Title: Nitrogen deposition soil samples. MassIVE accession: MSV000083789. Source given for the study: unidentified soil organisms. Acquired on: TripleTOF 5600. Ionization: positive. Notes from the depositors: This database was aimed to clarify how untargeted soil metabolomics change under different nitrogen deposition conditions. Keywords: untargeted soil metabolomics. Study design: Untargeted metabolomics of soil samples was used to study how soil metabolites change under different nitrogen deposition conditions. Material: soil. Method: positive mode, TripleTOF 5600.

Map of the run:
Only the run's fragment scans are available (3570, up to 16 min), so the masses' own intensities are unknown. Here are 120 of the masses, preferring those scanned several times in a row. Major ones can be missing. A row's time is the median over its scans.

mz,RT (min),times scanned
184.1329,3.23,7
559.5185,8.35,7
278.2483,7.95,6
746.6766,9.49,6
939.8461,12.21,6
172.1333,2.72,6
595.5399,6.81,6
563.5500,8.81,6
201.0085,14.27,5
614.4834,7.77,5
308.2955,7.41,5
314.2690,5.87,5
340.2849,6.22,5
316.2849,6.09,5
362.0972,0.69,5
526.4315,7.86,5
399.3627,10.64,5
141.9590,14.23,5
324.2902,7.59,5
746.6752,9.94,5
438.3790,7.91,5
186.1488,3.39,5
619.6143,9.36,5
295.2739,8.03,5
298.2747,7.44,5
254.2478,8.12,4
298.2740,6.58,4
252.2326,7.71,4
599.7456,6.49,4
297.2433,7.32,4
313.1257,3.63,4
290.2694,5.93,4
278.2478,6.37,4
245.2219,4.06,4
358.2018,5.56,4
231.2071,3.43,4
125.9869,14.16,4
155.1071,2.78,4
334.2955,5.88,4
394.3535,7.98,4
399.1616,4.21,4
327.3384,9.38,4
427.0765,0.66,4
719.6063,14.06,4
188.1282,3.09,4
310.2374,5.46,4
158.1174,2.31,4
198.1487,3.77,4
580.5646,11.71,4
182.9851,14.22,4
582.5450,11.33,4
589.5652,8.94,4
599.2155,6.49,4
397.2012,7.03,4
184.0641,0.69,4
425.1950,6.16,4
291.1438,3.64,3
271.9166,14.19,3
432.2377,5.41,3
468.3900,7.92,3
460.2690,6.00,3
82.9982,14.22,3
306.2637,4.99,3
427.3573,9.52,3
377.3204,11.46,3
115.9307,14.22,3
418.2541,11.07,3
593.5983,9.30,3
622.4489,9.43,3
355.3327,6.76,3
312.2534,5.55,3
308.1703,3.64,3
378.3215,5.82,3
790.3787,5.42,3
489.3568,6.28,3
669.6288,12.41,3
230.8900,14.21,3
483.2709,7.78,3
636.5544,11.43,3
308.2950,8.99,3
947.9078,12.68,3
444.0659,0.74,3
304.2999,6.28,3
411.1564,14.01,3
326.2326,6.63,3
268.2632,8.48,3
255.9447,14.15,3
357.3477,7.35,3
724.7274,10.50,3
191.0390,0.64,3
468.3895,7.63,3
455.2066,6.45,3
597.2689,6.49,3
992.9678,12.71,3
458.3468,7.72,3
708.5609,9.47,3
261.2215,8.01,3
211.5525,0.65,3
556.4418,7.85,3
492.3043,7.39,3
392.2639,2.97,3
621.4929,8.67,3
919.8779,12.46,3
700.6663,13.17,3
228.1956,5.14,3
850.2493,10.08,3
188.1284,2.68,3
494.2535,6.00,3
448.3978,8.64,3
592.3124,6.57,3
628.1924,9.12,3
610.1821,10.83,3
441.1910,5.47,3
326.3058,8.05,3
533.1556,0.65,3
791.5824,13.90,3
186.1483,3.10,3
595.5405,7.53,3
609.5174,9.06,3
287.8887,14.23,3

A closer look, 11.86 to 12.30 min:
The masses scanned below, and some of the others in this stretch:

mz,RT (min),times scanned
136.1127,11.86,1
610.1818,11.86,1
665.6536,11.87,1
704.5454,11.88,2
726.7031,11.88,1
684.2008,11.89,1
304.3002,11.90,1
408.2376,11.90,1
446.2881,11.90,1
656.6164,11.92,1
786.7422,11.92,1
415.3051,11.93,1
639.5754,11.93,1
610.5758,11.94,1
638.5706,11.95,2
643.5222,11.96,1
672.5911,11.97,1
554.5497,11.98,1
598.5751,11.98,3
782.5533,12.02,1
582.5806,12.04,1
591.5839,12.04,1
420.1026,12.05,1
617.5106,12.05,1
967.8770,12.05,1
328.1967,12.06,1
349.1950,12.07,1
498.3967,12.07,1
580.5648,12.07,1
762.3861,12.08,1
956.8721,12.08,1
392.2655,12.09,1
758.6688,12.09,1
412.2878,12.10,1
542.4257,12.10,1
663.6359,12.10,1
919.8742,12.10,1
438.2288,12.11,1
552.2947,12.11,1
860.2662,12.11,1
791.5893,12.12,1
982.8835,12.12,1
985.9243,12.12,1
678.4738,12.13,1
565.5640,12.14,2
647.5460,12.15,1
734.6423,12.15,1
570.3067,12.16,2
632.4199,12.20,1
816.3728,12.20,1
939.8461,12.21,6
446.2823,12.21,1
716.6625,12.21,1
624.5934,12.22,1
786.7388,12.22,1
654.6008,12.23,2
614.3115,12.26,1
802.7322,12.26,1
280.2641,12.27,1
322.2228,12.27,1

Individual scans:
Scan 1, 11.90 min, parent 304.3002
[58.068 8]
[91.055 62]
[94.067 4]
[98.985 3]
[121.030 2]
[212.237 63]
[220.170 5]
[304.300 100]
The ion is C21H38N+. Confidence 1.00. Likely class: Benzene and substituted derivatives. Possibly formed in the source.
Assigned peaks:
  91.055: C7H7+
  212.237: C14H30N+
  304.300: precursor

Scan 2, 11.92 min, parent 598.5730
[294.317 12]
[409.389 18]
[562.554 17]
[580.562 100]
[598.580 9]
Likely the lipid Cer 37:0;O3 (C37H75NO4, [M+H]+). Confidence 0.81.
Assigned peaks:
  294.317: C20H40N+
  562.554: C37H72NO2+
  580.562: C37H74NO3+
  598.580: precursor

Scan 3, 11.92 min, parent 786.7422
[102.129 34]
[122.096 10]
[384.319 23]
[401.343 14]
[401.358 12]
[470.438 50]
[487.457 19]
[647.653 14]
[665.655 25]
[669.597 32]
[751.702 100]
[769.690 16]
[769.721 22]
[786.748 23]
Precursor loses NH3 to 769.721, H2O + NH3 to 751.702. By mass alone: 102.129 C6H16N+. No formula scored well. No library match.

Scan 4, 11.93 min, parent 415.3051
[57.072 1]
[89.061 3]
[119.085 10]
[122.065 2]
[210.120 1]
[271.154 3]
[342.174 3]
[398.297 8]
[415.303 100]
Ion formula probably C21H44NaO6+. This ion alone may not settle the call. Confidence 0.60.
Assigned peaks:
  119.085: C9H11+
  271.154: C12H24NaO5+
  415.303: precursor

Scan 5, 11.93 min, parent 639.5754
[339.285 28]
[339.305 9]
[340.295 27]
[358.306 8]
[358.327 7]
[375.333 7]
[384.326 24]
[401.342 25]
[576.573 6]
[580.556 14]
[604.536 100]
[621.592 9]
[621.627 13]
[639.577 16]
The ion is C39H76NO5+. Confidence 0.94. Likely class: Glycerolipids. The selected precursor is its M+1 isotope peak.

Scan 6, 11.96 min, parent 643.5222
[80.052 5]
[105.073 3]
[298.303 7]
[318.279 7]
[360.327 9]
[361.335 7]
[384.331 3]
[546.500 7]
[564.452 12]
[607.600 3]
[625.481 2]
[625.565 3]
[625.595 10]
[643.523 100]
Ion formula probably C39H72NaO5+.
Assigned peaks:
  361.335: C21H45O4+
  643.523: precursor

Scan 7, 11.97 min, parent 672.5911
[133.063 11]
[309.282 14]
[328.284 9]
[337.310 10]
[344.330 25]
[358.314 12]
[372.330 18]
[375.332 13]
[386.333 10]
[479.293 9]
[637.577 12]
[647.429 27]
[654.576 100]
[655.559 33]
Ion formula probably C43H78NO4+. This scan alone may not settle the call.

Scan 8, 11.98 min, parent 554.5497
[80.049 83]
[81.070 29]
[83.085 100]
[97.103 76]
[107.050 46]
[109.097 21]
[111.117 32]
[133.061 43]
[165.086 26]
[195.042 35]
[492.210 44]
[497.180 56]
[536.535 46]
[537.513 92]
Ion formula probably C35H72NO3+.

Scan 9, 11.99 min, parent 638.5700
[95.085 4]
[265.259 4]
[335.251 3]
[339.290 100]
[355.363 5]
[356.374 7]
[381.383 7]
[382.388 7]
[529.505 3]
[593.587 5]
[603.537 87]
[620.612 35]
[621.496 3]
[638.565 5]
Level 3: DG 18:1_18:1 | C39H72O5 | [M+NH4]+.
Assigned peaks:
  95.085: C7H11+
  339.290: C21H39O3+
  603.537: C39H71O4+
  638.565: precursor

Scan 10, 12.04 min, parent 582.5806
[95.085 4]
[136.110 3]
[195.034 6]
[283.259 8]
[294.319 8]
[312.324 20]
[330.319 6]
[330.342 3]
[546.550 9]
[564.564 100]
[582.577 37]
The ion is C37H76NO3+. This scan alone may not settle the call.

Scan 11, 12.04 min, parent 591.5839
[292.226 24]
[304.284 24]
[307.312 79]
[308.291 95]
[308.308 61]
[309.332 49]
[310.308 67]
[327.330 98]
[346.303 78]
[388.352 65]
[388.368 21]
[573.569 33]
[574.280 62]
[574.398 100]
Ion formula probably C38H75N2O2+.

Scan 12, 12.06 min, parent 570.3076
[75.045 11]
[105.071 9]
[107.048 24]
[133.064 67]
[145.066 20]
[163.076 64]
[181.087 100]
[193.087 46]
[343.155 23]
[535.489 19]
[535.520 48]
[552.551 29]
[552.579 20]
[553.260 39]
By mass alone: 105.071 C8H9+, 75.045 C3H7O2+. Candidate ion formulas, none certain: C32H44NO8+ 0.12. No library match.

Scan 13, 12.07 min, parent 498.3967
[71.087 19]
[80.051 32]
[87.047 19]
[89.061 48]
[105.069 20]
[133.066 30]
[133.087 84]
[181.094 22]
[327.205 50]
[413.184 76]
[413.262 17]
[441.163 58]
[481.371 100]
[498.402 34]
Precursor loses NH3 to 481.371. By mass alone: 89.061 C4H9O2+. Commonly read as 89.061 (polyethylene glycol unit), though other structures fit. No formula scored well. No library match.

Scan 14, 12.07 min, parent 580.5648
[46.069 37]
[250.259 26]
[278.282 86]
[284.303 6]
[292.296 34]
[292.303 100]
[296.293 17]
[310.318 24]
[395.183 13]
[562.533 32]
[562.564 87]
Ion formula probably C37H74NO3+. Some main peaks are unassigned, so the spectrum may be mixed.

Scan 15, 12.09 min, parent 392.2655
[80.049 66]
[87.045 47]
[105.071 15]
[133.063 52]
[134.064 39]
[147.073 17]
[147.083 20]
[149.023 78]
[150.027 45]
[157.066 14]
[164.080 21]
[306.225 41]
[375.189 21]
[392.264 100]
By mass alone: 105.071 C8H9+, 87.045 C4H7O2+. No formula scored well. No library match.

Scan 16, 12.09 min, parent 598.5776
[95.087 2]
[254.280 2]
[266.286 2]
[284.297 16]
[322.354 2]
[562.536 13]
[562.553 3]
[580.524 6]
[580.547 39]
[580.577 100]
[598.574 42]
The ion is C37H76NO4+. This scan alone may not settle the call.

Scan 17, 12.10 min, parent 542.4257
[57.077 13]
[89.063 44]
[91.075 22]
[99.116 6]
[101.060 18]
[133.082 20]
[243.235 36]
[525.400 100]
Precursor loses NH3 to 525.400. By mass alone: 99.116 C7H15+, 91.075 C4H11O2+. No formula scored well. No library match.

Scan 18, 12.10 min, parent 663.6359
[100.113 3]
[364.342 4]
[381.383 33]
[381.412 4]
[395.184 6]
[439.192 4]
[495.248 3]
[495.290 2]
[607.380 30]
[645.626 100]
Ion C42H83N2O3+, likely [M+H]+ of C42H82N2O3; structure open. Confidence 0.85. Likely class: Fatty Acyls.
Assigned peaks:
  381.383: C24H49N2O+
  645.626: C42H81N2O2+
Structure candidates, most likely first:
  0.12 CCCCCCC(O)CCCCCCCCCCC(=O)NCCCCCCNC(=O)CCCCCCCCCCC(O)CCCCCC as [M+H-H2O]+
  0.06 CCCCCCCCC=CCCCCCCCC(=O)NCCCCCCNC(=O)CCCCCCCCCCC(O)CCCCCC as [M+H]+ (in silico)
  0.82 other

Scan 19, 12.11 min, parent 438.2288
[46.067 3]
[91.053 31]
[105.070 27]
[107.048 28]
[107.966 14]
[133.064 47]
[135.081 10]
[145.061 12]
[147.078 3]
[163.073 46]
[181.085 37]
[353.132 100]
Ion formula probably C26H32NO5+. Some main peaks are unassigned, so the spectrum may be mixed.

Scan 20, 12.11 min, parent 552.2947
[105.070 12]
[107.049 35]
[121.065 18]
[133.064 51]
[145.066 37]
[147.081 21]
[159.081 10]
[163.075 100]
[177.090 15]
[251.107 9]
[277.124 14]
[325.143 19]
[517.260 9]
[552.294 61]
Ion formula probably C32H42NO7+. This scan alone may not settle the call. Confidence 0.77.
Assigned peaks:
  105.070: C8H9+
  107.049: C7H7O+
  121.065: C8H9O+
  133.064: C9H9O+
  145.066: C10H9O+
  147.081: C10H11O+
  159.081: C11H11O+
  163.075: C10H11O2+
  177.090: C11H13O2+
  251.107: C17H15O2+
  277.124: C19H17O2+
  325.143: C20H21O4+
  517.260: C32H37O6+
  552.294: precursor

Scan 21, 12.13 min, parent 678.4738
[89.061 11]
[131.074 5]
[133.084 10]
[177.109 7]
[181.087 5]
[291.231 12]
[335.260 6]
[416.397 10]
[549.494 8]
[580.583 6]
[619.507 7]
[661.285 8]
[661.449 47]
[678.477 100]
Ion formula probably C35H68NO11+. This scan alone may not settle the call. Confidence 0.68.
Assigned peaks:
  89.061: C4H9O2+
  181.087: C10H13O3+
  291.231: C19H31O2+
  335.260: C21H35O3+
  661.449: C35H65O11+
  678.477: precursor
Structure candidates for C35H64O11 [M+NH4]+, most likely first:
  0.30 CCCCCCCCCc1ccc(OCCOCCOCCOCCOCCOCCOCCOCCOCCOCCO)cc1
  0.70 other

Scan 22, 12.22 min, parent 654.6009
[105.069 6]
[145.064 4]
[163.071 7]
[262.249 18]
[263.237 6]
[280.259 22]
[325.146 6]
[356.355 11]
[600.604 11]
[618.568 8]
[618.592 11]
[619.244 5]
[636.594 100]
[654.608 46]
Tentatively the lipid Cer 40:1;O4 (C40H79NO5, [M+H]+). This scan alone may not settle the call. Confidence 0.66.
Assigned peaks:
  105.069: C8H9+
  145.064: C10H9O+
  263.237: C18H31O+
  356.355: C22H46NO2+
  636.594: C40H78NO4+
  654.608: precursor

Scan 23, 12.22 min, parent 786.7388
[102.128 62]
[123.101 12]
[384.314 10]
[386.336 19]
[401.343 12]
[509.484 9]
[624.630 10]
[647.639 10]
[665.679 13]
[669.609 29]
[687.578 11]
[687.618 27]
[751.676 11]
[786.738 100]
By mass alone: 102.128 C6H16N+. No formula scored well. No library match.

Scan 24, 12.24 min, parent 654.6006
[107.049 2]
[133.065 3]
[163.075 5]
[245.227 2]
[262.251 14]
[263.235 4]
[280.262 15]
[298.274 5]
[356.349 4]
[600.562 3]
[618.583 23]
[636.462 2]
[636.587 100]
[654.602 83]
The ion is C40H80NO5+.

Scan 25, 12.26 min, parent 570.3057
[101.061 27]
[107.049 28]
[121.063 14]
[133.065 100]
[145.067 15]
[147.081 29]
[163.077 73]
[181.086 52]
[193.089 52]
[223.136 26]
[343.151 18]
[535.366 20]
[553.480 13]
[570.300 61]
By mass alone: 101.061 C5H9O2+. No formula scored well. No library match.

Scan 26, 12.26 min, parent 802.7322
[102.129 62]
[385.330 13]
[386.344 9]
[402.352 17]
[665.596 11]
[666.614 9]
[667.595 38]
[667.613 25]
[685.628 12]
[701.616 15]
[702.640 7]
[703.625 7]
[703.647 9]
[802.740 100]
By mass alone: 102.129 C6H16N+. No formula scored well. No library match.

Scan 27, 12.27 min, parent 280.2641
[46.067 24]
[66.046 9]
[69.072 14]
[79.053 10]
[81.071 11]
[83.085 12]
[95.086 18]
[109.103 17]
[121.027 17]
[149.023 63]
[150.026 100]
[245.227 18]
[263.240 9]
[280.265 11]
Precursor loses H2O + NH3 to 245.227. By mass alone: 95.086 C7H11+, 83.085 C6H11+, 81.071 C6H9+. No formula scored well. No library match.

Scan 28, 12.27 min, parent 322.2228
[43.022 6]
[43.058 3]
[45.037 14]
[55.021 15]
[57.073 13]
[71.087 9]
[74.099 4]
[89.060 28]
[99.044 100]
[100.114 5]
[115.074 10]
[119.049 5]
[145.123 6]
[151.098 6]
By mass alone: 89.060 C4H9O2+. Commonly read as 89.060 (polyethylene glycol unit), though other structures fit. Candidate ion formulas, none certain: C15H32NO6+ 0.50. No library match.

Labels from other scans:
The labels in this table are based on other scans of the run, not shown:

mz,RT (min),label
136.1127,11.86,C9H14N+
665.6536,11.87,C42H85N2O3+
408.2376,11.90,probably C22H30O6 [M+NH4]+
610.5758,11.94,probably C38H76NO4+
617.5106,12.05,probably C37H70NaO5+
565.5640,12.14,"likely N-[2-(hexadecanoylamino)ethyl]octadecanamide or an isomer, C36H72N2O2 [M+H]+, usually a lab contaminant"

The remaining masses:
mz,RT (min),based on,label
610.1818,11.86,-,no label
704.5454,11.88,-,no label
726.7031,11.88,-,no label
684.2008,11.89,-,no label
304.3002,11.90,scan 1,C21H38N+
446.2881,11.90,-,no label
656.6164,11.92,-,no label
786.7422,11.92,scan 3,no label
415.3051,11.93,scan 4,tentatively C21H44NaO6+
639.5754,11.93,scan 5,perhaps an isotope peak of C39H76NO5+
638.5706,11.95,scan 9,"DG 18:1_18:1, C39H72O5 [M+NH4]+"
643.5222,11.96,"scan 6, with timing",probably [M+Na]+ of the molecule that gives 638.5706 (DG 18:1_18:1)
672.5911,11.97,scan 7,tentatively C43H78NO4+
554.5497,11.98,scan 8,tentatively C35H72NO3+
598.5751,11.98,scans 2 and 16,"likely Cer 37:0;O3, C37H75NO4 [M+H]+"
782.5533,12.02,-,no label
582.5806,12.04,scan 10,probably C37H76NO3+
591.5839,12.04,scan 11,tentatively C38H75N2O2+
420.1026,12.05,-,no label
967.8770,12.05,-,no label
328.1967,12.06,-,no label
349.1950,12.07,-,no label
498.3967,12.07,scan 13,no label
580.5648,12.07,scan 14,tentatively C37H74NO3+ (the spectrum may be mixed)
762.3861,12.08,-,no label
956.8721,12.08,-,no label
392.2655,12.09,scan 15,no label
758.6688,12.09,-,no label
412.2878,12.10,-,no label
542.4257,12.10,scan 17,no label
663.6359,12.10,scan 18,probably C42H82N2O3 [M+H]+
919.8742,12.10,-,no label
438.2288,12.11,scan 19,tentatively C26H32NO5+ (the spectrum may be mixed)
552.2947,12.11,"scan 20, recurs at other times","tentatively C32H42NO7+ (perhaps background, or a peak's tail)"
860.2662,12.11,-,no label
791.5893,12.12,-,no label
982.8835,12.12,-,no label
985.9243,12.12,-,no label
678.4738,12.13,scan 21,tentatively C35H68NO11+
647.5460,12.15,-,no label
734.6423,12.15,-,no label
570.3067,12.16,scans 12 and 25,no label
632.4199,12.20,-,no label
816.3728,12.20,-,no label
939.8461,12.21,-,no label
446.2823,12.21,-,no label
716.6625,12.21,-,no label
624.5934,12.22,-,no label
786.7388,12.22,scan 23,no label
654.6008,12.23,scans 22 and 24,"tentatively Cer 40:1;O4, C40H79NO5 [M+H]+"
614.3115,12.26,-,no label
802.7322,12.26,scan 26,no label
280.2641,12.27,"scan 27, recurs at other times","no label (perhaps background, or a peak's tail)"
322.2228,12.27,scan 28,no label

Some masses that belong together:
- At 11.95 min, 2 masses probably come from one molecule, DG 18:1_18:1 (C39H72O5): 638.5706 [M+NH4]+ and 643.5222 [M+Na]+.